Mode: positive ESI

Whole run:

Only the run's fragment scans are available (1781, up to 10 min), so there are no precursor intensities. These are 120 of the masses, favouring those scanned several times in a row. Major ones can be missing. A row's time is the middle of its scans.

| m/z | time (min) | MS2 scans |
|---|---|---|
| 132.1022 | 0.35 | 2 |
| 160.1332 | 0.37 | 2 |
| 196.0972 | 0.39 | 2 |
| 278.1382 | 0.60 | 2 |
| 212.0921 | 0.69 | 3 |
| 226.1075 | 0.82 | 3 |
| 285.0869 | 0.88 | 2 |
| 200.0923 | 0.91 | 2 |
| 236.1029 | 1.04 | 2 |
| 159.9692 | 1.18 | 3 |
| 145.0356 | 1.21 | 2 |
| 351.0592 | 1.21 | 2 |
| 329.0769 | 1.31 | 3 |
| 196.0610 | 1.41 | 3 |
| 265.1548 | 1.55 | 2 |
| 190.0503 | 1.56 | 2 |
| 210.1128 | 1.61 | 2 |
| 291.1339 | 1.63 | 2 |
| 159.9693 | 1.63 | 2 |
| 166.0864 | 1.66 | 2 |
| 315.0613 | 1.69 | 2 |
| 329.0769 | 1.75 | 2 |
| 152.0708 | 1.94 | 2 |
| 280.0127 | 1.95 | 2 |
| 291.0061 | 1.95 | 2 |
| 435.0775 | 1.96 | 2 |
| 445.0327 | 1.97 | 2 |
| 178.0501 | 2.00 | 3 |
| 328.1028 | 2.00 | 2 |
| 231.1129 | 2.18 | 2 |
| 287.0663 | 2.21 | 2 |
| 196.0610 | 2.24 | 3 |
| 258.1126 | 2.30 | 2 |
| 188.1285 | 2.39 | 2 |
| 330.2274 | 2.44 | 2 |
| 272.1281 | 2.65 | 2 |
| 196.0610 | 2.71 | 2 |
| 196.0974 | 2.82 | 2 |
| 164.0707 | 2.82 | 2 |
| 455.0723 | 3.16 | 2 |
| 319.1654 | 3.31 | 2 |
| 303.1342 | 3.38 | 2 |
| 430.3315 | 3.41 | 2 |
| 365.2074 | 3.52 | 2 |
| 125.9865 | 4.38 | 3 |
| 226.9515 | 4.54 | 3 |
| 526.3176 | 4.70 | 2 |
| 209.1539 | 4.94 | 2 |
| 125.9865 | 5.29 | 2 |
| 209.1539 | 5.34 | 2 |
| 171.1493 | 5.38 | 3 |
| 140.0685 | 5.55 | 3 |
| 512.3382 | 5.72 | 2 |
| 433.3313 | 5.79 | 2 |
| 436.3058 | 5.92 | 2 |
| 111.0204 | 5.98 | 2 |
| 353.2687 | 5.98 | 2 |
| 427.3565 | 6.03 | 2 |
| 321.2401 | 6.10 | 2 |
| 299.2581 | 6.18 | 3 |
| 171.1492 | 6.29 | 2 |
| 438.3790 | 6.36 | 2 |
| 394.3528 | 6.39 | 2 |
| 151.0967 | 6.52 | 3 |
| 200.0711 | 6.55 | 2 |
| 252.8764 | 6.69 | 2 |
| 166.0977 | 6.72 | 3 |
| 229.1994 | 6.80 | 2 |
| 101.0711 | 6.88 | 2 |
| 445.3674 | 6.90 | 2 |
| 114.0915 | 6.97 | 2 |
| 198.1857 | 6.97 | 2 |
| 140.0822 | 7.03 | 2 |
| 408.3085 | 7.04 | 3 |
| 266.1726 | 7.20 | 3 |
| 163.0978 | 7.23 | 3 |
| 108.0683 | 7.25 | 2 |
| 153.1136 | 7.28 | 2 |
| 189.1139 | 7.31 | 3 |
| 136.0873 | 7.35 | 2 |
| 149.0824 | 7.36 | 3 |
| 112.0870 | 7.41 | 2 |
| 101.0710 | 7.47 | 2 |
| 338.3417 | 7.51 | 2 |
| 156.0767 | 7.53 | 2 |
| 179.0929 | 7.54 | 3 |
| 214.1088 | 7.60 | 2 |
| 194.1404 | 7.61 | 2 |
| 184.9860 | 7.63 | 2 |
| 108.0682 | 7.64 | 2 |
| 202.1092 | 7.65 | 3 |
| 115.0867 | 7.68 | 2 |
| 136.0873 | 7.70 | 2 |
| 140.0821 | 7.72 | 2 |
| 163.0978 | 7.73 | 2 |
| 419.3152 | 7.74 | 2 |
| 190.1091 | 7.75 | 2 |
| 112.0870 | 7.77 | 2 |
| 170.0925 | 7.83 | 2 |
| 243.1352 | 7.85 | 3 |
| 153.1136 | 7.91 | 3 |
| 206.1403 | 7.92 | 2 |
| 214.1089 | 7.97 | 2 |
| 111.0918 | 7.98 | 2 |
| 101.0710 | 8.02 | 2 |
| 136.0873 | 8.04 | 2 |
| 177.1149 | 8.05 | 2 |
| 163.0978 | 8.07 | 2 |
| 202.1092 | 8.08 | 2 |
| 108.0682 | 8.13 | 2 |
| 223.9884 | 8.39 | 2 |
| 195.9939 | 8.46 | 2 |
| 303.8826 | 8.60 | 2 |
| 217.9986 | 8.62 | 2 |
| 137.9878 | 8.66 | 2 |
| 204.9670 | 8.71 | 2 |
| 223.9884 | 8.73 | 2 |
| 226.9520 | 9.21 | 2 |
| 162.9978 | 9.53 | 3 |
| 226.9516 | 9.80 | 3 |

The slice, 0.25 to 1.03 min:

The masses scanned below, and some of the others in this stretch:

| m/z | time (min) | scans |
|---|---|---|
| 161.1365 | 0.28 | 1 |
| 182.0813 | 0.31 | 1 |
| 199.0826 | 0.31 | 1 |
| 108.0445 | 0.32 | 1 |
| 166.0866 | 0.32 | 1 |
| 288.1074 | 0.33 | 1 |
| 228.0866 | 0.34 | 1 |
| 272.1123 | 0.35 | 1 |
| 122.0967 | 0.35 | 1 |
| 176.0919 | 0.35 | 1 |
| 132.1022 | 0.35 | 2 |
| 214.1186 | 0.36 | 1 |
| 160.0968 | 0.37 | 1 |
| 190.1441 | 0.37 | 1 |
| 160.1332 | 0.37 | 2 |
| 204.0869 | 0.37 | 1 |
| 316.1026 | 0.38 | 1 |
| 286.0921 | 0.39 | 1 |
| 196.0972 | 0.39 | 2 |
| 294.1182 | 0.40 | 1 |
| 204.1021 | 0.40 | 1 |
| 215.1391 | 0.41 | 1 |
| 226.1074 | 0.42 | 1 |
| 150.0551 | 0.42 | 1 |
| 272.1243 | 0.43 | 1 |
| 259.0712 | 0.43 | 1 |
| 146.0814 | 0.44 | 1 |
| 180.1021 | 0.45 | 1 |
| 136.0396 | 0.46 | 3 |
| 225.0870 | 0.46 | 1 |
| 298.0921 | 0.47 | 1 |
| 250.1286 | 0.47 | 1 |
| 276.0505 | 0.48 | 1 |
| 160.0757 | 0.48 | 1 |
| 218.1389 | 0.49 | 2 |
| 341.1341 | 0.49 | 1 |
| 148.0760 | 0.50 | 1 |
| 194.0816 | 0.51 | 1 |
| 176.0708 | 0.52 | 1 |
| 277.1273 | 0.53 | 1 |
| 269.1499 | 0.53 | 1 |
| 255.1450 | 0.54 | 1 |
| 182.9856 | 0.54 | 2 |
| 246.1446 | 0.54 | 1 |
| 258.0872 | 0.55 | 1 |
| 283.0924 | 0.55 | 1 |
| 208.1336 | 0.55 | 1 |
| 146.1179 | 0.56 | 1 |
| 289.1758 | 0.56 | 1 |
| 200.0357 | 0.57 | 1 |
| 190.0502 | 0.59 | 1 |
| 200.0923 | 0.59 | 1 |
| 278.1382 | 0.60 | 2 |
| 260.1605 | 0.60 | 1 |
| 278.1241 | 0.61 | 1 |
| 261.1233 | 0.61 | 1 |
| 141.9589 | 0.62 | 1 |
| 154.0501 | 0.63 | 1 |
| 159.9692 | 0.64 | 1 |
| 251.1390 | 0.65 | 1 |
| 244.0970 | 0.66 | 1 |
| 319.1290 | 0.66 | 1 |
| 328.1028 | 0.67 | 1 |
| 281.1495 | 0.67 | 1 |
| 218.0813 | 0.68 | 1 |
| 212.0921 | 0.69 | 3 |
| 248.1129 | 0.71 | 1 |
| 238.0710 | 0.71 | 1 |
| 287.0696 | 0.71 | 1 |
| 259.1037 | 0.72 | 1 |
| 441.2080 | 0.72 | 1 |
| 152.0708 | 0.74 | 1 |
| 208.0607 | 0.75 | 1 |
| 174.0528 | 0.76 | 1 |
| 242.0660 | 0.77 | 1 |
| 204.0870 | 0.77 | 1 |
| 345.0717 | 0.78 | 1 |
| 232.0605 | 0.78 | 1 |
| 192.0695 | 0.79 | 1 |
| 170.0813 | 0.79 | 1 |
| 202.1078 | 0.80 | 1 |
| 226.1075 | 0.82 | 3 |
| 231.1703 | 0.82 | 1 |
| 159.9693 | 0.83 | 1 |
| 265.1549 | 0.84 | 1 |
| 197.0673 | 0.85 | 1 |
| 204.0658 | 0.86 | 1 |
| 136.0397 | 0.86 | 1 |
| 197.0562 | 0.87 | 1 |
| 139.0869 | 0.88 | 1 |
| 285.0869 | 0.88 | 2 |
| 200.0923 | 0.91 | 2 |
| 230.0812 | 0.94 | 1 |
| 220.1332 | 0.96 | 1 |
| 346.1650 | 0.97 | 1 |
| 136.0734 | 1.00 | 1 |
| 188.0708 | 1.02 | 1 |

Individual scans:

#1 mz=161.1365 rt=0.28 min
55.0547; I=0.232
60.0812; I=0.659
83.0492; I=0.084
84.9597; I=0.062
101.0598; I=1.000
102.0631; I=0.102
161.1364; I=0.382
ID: Composition C8H18NO2+; not identified further. The selected precursor is its M+1 isotope peak. (p = 0.98)

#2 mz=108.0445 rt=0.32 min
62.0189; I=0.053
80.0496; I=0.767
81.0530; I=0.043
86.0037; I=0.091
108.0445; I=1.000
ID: Likely formula C6H5NO ([M+H]+, ion C6H6NO+). A better scan would help confirm this. (p = 0.71).
Assigned peaks: 80.0496 C5H6N+; 108.0445 C6H6NO+ precursor

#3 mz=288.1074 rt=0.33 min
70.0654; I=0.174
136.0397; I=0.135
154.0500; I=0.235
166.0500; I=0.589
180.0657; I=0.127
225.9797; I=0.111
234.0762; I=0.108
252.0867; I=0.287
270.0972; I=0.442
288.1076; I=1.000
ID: Likely formula C12H17NO7 ([M+H]+, ion C12H18NO7+). (p = 0.98). Likely class: Benzene and substituted derivatives.
Assigned peaks: 70.0654 C4H8N+; 136.0397 C7H6NO2+; 154.0500 C7H8NO3+; 166.0500 C8H8NO3+; 180.0657 C9H10NO3+; 234.0762 C12H12NO4+; 252.0867 C12H14NO5+; 270.0972 C12H16NO6+; 288.1076 C12H18NO7+ precursor

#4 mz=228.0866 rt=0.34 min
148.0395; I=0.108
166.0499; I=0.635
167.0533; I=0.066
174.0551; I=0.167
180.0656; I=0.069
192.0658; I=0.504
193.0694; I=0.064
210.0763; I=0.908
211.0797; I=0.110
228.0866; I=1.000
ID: Likely formula C10H13NO5 ([M+H]+, ion C10H14NO5+). (p = 1.00). Likely class: Benzene and substituted derivatives.
Assigned peaks: 148.0395 C8H6NO2+; 166.0499 C8H8NO3+; 174.0551 C10H8NO2+; 180.0656 C9H10NO3+; 192.0658 C10H10NO3+; 210.0763 C10H12NO4+; 228.0866 C10H14NO5+ precursor

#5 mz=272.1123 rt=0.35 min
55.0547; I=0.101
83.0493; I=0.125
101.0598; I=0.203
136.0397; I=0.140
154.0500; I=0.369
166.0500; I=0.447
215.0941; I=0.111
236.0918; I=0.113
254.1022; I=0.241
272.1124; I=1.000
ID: Likely formula C12H17NO6 ([M+H]+, ion C12H18NO6+). (p = 0.93). Likely class: Benzene and substituted derivatives.
Assigned peaks: 55.0547 C4H7+; 83.0493 C5H7O+; 101.0598 C5H9O2+; 136.0397 C7H6NO2+; 154.0500 C7H8NO3+; 166.0500 C8H8NO3+; 236.0918 C12H14NO4+; 254.1022 C12H16NO5+; 272.1124 C12H18NO6+ precursor

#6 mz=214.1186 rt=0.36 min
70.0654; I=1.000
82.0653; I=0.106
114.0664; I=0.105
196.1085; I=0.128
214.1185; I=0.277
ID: Likely formula C9H15N3O3 ([M+H]+, ion C9H16N3O3+). (p = 0.70).
Assigned peaks: 70.0654 C4H8N+; 82.0653 C5H8N+; 114.0664 C4H8N3O+; 196.1085 C9H14N3O2+; 214.1185 C9H16N3O3+ precursor

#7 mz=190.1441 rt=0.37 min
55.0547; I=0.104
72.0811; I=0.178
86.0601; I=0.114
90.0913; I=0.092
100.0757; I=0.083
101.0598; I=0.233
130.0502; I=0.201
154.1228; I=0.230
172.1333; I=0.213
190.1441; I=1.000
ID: Likely formula C9H19NO3 ([M+H]+, ion C9H20NO3+). (p = 0.97).
Assigned peaks: 55.0547 C4H7+; 72.0811 C4H10N+; 86.0601 C4H8NO+; 90.0913 C4H12NO+; 100.0757 C5H10NO+; 101.0598 C5H9O2+; 154.1228 C9H16NO+; 172.1333 C9H18NO2+; 190.1441 C9H20NO3+ precursor
Candidates for C9H19NO3 [M+H]+, with the chance of each: CC(O)C(C)NCCCCC(=O)O (in silico) (8%); 5-(4-hydroxybutylamino)pentanoic acid, O=C(O)CCCCNCCCCO (7%); something else (85%)

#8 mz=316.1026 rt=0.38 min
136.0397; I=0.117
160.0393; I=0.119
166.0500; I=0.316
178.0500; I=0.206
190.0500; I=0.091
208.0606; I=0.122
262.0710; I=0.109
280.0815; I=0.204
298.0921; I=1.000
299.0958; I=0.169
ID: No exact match. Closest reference: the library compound, O=C(O)c1ccc(O)c(NCC(O)C(O)C(O)CO)c1 ([M+H]+ 288.1078), shifted by +27.9949 (+CO). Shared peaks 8, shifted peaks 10. Likely C13H17NO8, observed as [M+H]+. The formula is firmer than the structure.
Assigned peaks: 136.0397 C7H6NO2+; 166.0500 C8H8NO3+; 178.0500 C9H8NO3+; 190.0500 C10H8NO3+; 208.0606 C10H10NO4+; 262.0710 C13H12NO5+; 280.0815 C13H14NO6+; 298.0921 C13H16NO7+

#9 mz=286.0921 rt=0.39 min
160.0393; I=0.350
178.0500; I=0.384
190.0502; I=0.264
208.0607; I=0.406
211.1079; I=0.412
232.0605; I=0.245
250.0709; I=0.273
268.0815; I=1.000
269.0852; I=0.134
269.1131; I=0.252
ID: Likely formula C12H15NO7 ([M+H]+, ion C12H16NO7+). (p = 0.97).
Assigned peaks: 160.0393 C9H6NO2+; 178.0500 C9H8NO3+; 190.0502 C10H8NO3+; 208.0607 C10H10NO4+; 232.0605 C12H10NO4+; 250.0709 C12H12NO5+; 268.0815 C12H14NO6+

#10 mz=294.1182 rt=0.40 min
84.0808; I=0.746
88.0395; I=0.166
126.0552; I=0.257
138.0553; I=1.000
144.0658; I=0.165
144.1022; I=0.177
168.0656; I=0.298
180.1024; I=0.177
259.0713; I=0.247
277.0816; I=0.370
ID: [M+H]+ of C11H19NO8; probably N-Acetylmuramic Acid, CC(=O)NC1C(O)OC(CO)C(O)C1OC(C)C(=O)O or a near isomer. (p = 0.81).
Assigned peaks: 84.0808 C5H10N+; 88.0395 C3H6NO2+; 126.0552 C6H8NO2+; 138.0553 C7H8NO2+; 144.0658 C6H10NO3+; 144.1022 C7H14NO2+; 168.0656 C8H10NO3+; 180.1024 C10H14NO2+
Candidates for C11H19NO8 [M+H]+, with the chance of each: N-Acetylmuramic Acid, CC(=O)NC1C(O)OC(CO)C(O)C1OC(C)C(=O)O (55%); CC(=O)NC1C(O)OC(CO)C(O)C1OC(=O)C(C)O (4%); CC(=O)NC1C(O)OC(COC(=O)C(C)O)C(O)C1O (3%); CC(=O)N(C(=O)C(C)O)C1C(O)OC(CO)C(O)C1O (in silico) (3%); something else (35%)

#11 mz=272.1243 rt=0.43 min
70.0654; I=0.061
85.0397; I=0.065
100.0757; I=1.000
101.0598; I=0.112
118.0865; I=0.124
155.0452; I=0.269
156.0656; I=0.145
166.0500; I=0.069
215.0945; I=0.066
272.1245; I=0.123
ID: Likely formula C11H17N3O5 ([M+H]+, ion C11H18N3O5+). (p = 0.81).
Assigned peaks: 70.0654 C4H8N+; 85.0397 C3H5N2O+; 100.0757 C5H10NO+; 101.0598 C5H9O2+; 118.0865 C5H12NO2+; 155.0452 C6H7N2O3+; 156.0656 C7H10NO3+; 166.0500 C8H8NO3+; 272.1245 C11H18N3O5+ precursor

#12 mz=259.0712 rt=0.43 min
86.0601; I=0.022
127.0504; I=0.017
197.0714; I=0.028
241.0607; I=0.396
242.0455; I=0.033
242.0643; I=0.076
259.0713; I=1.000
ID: Composition C13H11N2O4+; not identified further. (p = 0.92).
Assigned peaks: 127.0504 C5H7N2O2+; 197.0714 C12H9N2O+; 241.0607 C13H9N2O3+; 242.0455 C13H8NO4+; 259.0713 C13H11N2O4+ precursor

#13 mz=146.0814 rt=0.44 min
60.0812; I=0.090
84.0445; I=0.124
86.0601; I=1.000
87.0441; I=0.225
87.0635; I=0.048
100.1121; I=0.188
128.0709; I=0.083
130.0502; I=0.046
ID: Formula C6H11NO3, ion [M+H]+. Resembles 4-acetamidobutanoate (CC(=O)NCCCC(=O)O) but not peak for peak; possibly an isomer. Class: Organic acids and derivatives > Carboxylic acids and derivatives.
Assigned peaks: 86.0601 C4H8NO+; 87.0441 C4H7O2+

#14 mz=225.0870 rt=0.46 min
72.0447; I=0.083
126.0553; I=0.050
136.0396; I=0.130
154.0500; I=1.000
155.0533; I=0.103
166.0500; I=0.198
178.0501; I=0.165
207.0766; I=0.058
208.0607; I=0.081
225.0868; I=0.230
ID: Likely formula C10H12N2O4 ([M+H]+, ion C10H13N2O4+). (p = 0.97). Likely class: Benzene and substituted derivatives.
Assigned peaks: 72.0447 C3H6NO+; 126.0553 C6H8NO2+; 136.0396 C7H6NO2+; 154.0500 C7H8NO3+; 166.0500 C8H8NO3+; 178.0501 C9H8NO3+; 207.0766 C10H11N2O3+; 208.0607 C10H10NO4+; 225.0868 C10H13N2O4+ precursor
Candidates for C10H12N2O4 [M+H]+, with the chance of each: 3-(3-aminopropanoylamino)-4-hydroxybenzoic acid, NCCC(=O)Nc1cc(C(=O)O)ccc1O (18%); 5-(3-aminopropanoylamino)-2-hydroxybenzoic acid, NCCC(=O)Nc1ccc(O)c(C(=O)O)c1 (11%); NCCC(=O)c1cc(O)c(O)cc1NC=O (in silico) (3%); something else (68%)

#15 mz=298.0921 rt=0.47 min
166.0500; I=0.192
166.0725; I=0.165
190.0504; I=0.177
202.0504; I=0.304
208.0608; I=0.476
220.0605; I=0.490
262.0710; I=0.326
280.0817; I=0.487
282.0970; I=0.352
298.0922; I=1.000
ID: Composition C13H16NO7+; not identified further. (p = 1.00).
Assigned peaks: 166.0500 C8H8NO3+; 190.0504 C10H8NO3+; 202.0504 C11H8NO3+; 208.0608 C10H10NO4+; 220.0605 C11H10NO4+; 262.0710 C13H12NO5+; 280.0817 C13H14NO6+; 298.0922 C13H16NO7+ precursor
Candidates for C13H17NO8 [M+H-H2O]+, with the chance of each: O=C(O)c1ccc(O)c(NCC(=O)C(O)C(O)C(O)CO)c1 (in silico) (11%); O=CC(Nc1cc(C(=O)O)ccc1O)C(O)C(O)C(O)CO (in silico) (3%); something else (86%)

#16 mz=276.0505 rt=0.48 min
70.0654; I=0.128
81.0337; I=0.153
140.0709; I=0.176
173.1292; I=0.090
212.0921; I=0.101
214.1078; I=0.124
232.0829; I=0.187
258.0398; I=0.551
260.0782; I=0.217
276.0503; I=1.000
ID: Best ion formula, uncertain: C13H10NO6+.

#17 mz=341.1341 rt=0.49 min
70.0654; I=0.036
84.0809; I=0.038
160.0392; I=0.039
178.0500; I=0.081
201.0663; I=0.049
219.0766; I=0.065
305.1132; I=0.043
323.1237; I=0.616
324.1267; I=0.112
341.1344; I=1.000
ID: Best ion formula, uncertain: C15H21N2O7+. (p = 0.68).
Assigned peaks: 70.0654 C4H8N+; 84.0809 C5H10N+; 160.0392 C9H6NO2+; 178.0500 C9H8NO3+; 219.0766 C11H11N2O3+; 305.1132 C15H17N2O5+; 323.1237 C15H19N2O6+; 341.1344 C15H21N2O7+ precursor

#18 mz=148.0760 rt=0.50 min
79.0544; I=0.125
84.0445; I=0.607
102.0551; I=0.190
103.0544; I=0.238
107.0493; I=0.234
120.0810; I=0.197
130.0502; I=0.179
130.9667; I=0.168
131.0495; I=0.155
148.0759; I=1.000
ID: Composition C9H10NO+; not identified further. (p = 0.99).
Assigned peaks: 79.0544 C6H7+; 84.0445 C4H6NO+; 103.0544 C8H7+; 107.0493 C7H7O+; 120.0810 C8H10N+; 131.0495 C9H7O+; 148.0759 C9H10NO+ precursor

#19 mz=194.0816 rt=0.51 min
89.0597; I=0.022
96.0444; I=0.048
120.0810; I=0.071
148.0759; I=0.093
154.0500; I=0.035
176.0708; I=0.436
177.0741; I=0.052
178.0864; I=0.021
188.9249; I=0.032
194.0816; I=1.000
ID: Composition C10H12NO3+; not identified further. (p = 0.99).
Assigned peaks: 89.0597 C4H9O2+; 96.0444 C5H6NO+; 120.0810 C8H10N+; 148.0759 C9H10NO+; 154.0500 C7H8NO3+; 176.0708 C10H10NO2+; 194.0816 C10H12NO3+ precursor

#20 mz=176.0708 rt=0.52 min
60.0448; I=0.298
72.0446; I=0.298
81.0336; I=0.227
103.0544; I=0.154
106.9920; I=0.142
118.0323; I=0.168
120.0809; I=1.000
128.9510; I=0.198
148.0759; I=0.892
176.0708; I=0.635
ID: Composition C10H10NO2+; not identified further. Possibly formed in the source. (p = 0.98).
Assigned peaks: 60.0448 C2H6NO+; 72.0446 C3H6NO+; 81.0336 C5H5O+; 103.0544 C8H7+; 120.0809 C8H10N+; 148.0759 C9H10NO+; 176.0708 C10H10NO2+ precursor

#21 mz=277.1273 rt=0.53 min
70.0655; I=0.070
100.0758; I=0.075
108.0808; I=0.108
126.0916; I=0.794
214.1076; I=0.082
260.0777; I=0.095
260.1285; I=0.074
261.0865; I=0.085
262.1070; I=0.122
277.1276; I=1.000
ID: Composition C11H18N4NaO3+; not identified further. This ion alone may not settle the call. (p = 0.92).
Assigned peaks: 70.0655 C4H8N+; 100.0758 C5H10NO+; 108.0808 C7H10N+; 126.0916 C7H12NO+; 277.1276 C11H18N4NaO3+ precursor

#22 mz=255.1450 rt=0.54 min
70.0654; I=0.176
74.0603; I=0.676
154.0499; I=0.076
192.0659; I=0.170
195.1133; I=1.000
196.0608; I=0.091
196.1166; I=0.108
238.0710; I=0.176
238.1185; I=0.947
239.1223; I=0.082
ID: Best ion formula, uncertain: C11H19N4O3+. (p = 0.84).
Assigned peaks: 70.0654 C4H8N+; 74.0603 C3H8NO+; 154.0499 C7H8NO3+; 195.1133 C10H15N2O2+; 238.1185 C11H16N3O3+

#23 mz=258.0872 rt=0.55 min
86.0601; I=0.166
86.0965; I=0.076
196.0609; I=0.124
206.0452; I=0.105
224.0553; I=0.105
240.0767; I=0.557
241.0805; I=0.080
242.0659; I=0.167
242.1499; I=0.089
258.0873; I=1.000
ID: Likely formula C13H11N3O3 ([M+H]+, ion C13H12N3O3+).

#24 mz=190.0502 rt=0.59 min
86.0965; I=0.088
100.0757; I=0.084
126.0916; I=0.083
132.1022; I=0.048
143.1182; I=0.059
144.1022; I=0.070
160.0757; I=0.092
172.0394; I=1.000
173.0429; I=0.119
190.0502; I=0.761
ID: Best ion formula, uncertain: C10H8NO3+. (p = 0.62).
Assigned peaks: 172.0394 C10H6NO2+; 190.0502 C10H8NO3+ precursor

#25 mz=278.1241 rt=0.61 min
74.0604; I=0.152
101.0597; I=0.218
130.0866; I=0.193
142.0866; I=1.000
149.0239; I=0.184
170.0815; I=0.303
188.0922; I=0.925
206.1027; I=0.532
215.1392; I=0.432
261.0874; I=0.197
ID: Likely formula C11H19NO7 ([M+H]+, ion C11H20NO7+). (p = 0.88).
Assigned peaks: 74.0604 C3H8NO+; 101.0597 C5H9O2+; 130.0866 C6H12NO2+; 142.0866 C7H12NO2+; 149.0239 C8H5O3+; 170.0815 C8H12NO3+; 188.0922 C8H14NO4+; 206.1027 C8H16NO5+

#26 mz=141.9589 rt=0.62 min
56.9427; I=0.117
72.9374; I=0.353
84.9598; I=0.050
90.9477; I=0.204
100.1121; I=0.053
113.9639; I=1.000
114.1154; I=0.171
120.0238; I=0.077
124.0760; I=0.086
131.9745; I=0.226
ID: Likely inorganic or metal-containing ion. (p = 0.80)

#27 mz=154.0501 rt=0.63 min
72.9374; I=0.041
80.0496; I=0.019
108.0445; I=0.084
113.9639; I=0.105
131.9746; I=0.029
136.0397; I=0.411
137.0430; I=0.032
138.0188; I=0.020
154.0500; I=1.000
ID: Likely formula C7H7NO3 ([M+H]+, ion C7H8NO3+). (p = 0.94).
Assigned peaks: 80.0496 C5H6N+; 108.0445 C6H6NO+; 136.0397 C7H6NO2+; 138.0188 C6H4NO3+; 154.0500 C7H8NO3+ precursor
Candidates for C7H7NO3 [M+H]+, with the chance of each: 5-Aminosalicylic acid, Nc1ccc(O)c(C(=O)O)c1 (43%); Iso-maleimycin, O=C1NC(=O)C2=C1CC(O)C2 (6%); 2-Amino-5-hydroxybenzoic acid, Nc1ccc(O)cc1C(=O)O (6%); 3-Hydroxyanthranilic acid, Nc1c(O)cccc1C(=O)O (6%); something else (39%)

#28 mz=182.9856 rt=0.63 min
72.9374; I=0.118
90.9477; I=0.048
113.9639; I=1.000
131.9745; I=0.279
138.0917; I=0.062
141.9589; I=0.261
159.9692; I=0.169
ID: Likely inorganic or metal-containing ion. (p = 0.80)

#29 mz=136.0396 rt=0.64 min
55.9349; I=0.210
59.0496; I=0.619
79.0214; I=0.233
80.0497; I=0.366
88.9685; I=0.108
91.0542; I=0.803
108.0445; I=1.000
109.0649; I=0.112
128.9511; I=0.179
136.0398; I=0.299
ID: Composition C7H6NO2+; not identified further.

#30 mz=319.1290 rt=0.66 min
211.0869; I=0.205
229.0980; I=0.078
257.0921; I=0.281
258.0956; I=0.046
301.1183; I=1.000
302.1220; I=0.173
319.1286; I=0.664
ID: Best ion formula, uncertain: C16H19N2O5+. (p = 0.81).
Assigned peaks: 211.0869 C13H11N2O+; 229.0980 C13H13N2O2+; 257.0921 C14H13N2O3+; 301.1183 C16H17N2O4+; 319.1286 C16H19N2O5+ precursor
Candidates for C16H18N2O5 [M+H]+, with the chance of each: OCc1cc2c([nH]c3ccccc32)c(C(O)C(O)C(O)CO)n1 (5%); 1-(1H-perimidin-2-yl)pentane-1,2,3,4,5-pentol, OCC(O)C(O)C(O)C(O)C1=Nc2cccc3cccc(c23)N1 (5%); something else (90%)

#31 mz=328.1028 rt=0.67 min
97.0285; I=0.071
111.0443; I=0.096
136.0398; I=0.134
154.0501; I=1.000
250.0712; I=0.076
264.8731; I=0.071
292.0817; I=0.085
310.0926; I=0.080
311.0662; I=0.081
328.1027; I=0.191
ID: Likely formula C14H17NO8 ([M+H]+, ion C14H18NO8+). (p = 0.84).
Assigned peaks: 97.0285 C5H5O2+; 111.0443 C6H7O2+; 136.0398 C7H6NO2+; 154.0501 C7H8NO3+; 250.0712 C12H12NO5+; 292.0817 C14H14NO6+; 310.0926 C14H16NO7+; 328.1027 C14H18NO8+ precursor

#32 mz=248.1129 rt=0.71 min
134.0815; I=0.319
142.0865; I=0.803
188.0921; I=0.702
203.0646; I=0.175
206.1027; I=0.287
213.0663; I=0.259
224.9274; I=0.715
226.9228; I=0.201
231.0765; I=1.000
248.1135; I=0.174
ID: Likely formula C10H17NO6 ([M+H]+, ion C10H18NO6+).

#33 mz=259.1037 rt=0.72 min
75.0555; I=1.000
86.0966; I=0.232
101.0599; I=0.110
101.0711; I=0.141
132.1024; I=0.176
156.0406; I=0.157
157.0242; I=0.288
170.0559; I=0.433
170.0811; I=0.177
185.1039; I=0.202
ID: Best ion formula, uncertain: C9H15N4O5+. (p = 0.59).
Assigned peaks: 75.0555 C2H7N2O+; 86.0966 C5H12N+; 101.0599 C5H9O2+; 101.0711 C4H9N2O+; 132.1024 C6H14NO2+; 156.0406 C5H6N3O3+; 157.0242 C5H5N2O4+; 170.0559 C6H8N3O3+; 170.0811 C8H12NO3+; 185.1039 C7H13N4O2+

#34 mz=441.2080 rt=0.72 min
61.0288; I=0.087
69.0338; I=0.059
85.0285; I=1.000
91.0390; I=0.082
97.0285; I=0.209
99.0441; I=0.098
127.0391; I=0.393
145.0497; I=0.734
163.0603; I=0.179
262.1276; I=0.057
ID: Likely formula C17H29NO11 ([M+NH4]+, ion C17H33N2O11+). (p = 0.99). Likely class: Organooxygen compounds.
Assigned peaks: 61.0288 C2H5O2+; 69.0338 C4H5O+; 85.0285 C4H5O2+; 91.0390 C3H7O3+; 97.0285 C5H5O2+; 99.0441 C5H7O2+; 127.0391 C6H7O3+; 145.0497 C6H9O4+; 163.0603 C6H11O5+
Candidates for C17H29NO11 [M+NH4]+, with the chance of each: Neolinustatin, CCC(C)(C#N)OC1OC(COC2OC(CO)C(O)C(O)C2O)C(O)C(O)C1O (15%); something else (85%)

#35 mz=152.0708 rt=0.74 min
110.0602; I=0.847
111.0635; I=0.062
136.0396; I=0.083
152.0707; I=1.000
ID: Composition C8H10NO2+; not identified further. (p = 1.00).
Assigned peaks: 110.0602 C6H8NO+; 136.0396 C7H6NO2+; 152.0707 C8H10NO2+ precursor

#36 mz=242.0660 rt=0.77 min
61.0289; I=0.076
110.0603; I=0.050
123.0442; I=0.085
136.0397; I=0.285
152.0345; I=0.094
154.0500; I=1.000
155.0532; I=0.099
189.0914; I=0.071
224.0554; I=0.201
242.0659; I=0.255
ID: Likely formula C10H11NO6 ([M+H]+, ion C10H12NO6+). (p = 0.96). Likely class: Benzene and substituted derivatives.
Assigned peaks: 61.0289 C2H5O2+; 110.0603 C6H8NO+; 123.0442 C7H7O2+; 136.0397 C7H6NO2+; 152.0345 C7H6NO3+; 154.0500 C7H8NO3+; 224.0554 C10H10NO5+; 242.0659 C10H12NO6+ precursor

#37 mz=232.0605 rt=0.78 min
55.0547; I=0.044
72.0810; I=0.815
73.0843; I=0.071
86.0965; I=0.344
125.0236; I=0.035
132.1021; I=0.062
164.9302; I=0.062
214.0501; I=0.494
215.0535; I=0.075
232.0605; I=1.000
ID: Neutral losses: H2O to 214.0501. Fragments with one fitting formula: 55.0547 C4H7+. No confident formula. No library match.

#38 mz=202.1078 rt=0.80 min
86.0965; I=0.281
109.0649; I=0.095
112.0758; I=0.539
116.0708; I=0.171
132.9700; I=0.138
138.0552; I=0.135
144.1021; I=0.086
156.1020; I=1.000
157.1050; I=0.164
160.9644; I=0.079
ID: Composition C9H16NO4+; not identified further. (p = 0.99). Likely class: Carboxylic acids and derivatives.
Assigned peaks: 86.0965 C5H12N+; 109.0649 C7H9O+; 112.0758 C6H10NO+; 116.0708 C5H10NO2+; 138.0552 C7H8NO2+; 144.1021 C7H14NO2+; 156.1020 C8H14NO2+

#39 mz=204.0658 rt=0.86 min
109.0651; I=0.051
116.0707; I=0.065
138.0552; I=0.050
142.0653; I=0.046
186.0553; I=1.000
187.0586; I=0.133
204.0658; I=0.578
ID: Likely formula C11H9NO3 ([M+H]+, ion C11H10NO3+). (p = 0.82).
Assigned peaks: 138.0552 C7H8NO2+; 142.0653 C10H8N+; 186.0553 C11H8NO2+; 204.0658 C11H10NO3+ precursor

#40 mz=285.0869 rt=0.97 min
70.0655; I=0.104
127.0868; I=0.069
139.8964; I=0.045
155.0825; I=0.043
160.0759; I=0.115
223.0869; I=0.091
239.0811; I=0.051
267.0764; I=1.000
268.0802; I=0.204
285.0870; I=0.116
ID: Likely formula C15H12N2O4 ([M+H]+, ion C15H13N2O4+). (p = 0.88).
Assigned peaks: 160.0759 C10H10NO+; 223.0869 C14H11N2O+; 239.0811 C14H11N2O2+; 267.0764 C15H11N2O3+; 285.0870 C15H13N2O4+ precursor

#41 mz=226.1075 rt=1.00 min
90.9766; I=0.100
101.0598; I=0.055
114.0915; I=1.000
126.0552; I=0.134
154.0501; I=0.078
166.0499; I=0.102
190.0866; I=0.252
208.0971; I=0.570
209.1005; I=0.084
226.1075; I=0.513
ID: Likely formula C11H15NO4 ([M+H]+, ion C11H16NO4+). (p = 0.95).
Assigned peaks: 101.0598 C5H9O2+; 114.0915 C6H12NO+; 126.0552 C6H8NO2+; 154.0501 C7H8NO3+; 166.0499 C8H8NO3+; 190.0866 C11H12NO2+; 208.0971 C11H14NO3+; 226.1075 C11H16NO4+ precursor

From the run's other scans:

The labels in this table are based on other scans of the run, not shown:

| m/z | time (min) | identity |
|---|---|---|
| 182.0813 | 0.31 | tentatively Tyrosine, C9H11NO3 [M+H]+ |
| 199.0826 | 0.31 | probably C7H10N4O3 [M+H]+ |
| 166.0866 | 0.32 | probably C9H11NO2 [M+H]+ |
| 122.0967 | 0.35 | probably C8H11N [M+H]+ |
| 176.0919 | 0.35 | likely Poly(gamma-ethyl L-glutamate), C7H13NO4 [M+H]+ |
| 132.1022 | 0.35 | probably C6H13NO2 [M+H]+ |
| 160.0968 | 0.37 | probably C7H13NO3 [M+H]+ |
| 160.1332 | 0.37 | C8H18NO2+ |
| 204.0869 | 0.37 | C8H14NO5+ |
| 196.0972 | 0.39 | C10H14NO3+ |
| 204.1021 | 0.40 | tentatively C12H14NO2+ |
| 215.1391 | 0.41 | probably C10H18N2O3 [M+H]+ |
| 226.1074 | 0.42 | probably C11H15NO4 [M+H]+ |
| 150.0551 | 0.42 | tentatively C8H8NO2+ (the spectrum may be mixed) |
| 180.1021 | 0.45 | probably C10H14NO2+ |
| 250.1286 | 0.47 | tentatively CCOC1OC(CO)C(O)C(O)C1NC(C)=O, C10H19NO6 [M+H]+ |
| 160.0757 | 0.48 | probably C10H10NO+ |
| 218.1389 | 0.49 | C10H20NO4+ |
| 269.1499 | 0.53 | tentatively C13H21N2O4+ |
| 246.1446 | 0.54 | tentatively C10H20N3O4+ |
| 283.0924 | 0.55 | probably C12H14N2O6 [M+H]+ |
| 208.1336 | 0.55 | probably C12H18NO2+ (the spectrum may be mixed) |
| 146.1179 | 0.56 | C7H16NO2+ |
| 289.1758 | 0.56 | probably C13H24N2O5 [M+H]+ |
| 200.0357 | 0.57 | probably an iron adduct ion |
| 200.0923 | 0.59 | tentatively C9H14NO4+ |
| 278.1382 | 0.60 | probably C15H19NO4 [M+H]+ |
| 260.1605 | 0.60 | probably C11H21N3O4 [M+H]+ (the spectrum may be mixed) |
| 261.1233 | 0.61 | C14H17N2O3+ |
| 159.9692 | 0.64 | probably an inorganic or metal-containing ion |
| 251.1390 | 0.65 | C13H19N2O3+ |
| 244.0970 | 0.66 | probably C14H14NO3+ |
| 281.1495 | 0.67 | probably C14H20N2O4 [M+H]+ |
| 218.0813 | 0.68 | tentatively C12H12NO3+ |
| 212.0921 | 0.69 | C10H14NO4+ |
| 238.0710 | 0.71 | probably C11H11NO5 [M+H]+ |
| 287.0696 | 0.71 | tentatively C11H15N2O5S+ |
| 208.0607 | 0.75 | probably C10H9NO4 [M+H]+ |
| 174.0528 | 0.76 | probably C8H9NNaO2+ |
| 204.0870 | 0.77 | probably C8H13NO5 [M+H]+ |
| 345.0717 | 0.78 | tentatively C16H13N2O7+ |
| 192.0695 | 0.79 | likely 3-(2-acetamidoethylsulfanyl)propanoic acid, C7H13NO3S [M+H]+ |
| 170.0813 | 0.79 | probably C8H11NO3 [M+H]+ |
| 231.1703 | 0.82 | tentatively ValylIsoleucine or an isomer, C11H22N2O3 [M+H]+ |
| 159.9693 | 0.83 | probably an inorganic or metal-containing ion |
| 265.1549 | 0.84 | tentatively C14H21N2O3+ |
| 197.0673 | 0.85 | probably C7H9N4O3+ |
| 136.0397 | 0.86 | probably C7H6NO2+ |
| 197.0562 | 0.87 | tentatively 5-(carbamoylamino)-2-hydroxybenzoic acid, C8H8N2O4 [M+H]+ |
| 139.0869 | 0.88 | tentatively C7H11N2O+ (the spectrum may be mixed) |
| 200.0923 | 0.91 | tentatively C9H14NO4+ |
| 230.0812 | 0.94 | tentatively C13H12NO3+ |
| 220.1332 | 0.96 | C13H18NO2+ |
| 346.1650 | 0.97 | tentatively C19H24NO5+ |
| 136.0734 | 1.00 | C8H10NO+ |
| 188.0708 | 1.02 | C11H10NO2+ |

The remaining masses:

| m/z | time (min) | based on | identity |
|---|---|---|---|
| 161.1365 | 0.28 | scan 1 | perhaps an isotope peak of C8H18NO2+ |
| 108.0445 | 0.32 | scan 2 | probably C6H5NO [M+H]+ |
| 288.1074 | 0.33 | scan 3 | probably C12H17NO7 [M+H]+ |
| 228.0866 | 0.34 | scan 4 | probably C10H13NO5 [M+H]+ |
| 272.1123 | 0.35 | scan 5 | probably C12H17NO6 [M+H]+ |
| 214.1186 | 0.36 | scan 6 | probably C9H15N3O3 [M+H]+ |
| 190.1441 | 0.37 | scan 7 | probably C9H19NO3 [M+H]+ |
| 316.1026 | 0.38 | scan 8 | probably C13H17NO8 [M+H]+ |
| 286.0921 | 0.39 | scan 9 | probably C12H15NO7 [M+H]+ |
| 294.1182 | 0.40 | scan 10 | likely N-Acetylmuramic Acid or an isomer, C11H19NO8 [M+H]+ |
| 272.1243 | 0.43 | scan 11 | probably C11H17N3O5 [M+H]+ |
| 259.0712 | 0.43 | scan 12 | C13H11N2O4+ |
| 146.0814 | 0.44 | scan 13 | tentatively 4-acetamidobutanoate or an isomer, C6H11NO3 [M+H]+ |
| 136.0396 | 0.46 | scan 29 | probably C7H6NO2+ |
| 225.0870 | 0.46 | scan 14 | probably C10H12N2O4 [M+H]+ |
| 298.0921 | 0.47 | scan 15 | C13H16NO7+ |
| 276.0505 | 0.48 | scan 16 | tentatively C13H10NO6+ |
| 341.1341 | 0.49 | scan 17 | tentatively C15H21N2O7+ |
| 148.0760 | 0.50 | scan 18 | C9H10NO+ |
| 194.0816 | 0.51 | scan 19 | C10H12NO3+ |
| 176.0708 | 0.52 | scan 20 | C10H10NO2+ |
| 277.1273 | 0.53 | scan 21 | probably C11H18N4NaO3+ |
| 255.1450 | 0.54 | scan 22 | tentatively C11H19N4O3+ |
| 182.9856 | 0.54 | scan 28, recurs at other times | probably an inorganic or metal-containing ion (perhaps background, or a peak's tail) |
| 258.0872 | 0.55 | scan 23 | probably C13H11N3O3 [M+H]+ |
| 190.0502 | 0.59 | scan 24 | tentatively C10H8NO3+ |
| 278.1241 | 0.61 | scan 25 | probably C11H19NO7 [M+H]+ |
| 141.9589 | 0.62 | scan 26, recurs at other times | probably an inorganic or metal-containing ion (perhaps background, or a peak's tail) |
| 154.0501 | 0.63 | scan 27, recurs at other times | probably C7H7NO3 [M+H]+ (perhaps background, or a peak's tail) |
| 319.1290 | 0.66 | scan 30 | tentatively C16H19N2O5+ |
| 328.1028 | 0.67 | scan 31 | probably C14H17NO8 [M+H]+ |
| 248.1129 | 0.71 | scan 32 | probably C10H17NO6 [M+H]+ |
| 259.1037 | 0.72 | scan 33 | tentatively C9H15N4O5+ |
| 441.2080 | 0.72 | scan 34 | probably C17H29NO11 [M+NH4]+ |
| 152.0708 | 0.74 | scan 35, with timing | probably [M+H-H2O]+ of the molecule that gives 170.0813 (C8H11NO3) |
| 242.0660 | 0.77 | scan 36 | probably C10H11NO6 [M+H]+ |
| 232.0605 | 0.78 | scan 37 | unknown |
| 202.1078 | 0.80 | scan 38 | C9H16NO4+ |
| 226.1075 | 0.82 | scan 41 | probably C11H15NO4 [M+H]+ |
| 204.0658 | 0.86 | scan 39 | probably C11H9NO3 [M+H]+ |
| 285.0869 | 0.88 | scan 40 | probably C15H12N2O4 [M+H]+ |

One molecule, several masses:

- At 0.79 min, 2 masses probably come from one molecule, C8H11NO3: 170.0813 [M+H]+ and 152.0708 [M+H-H2O]+.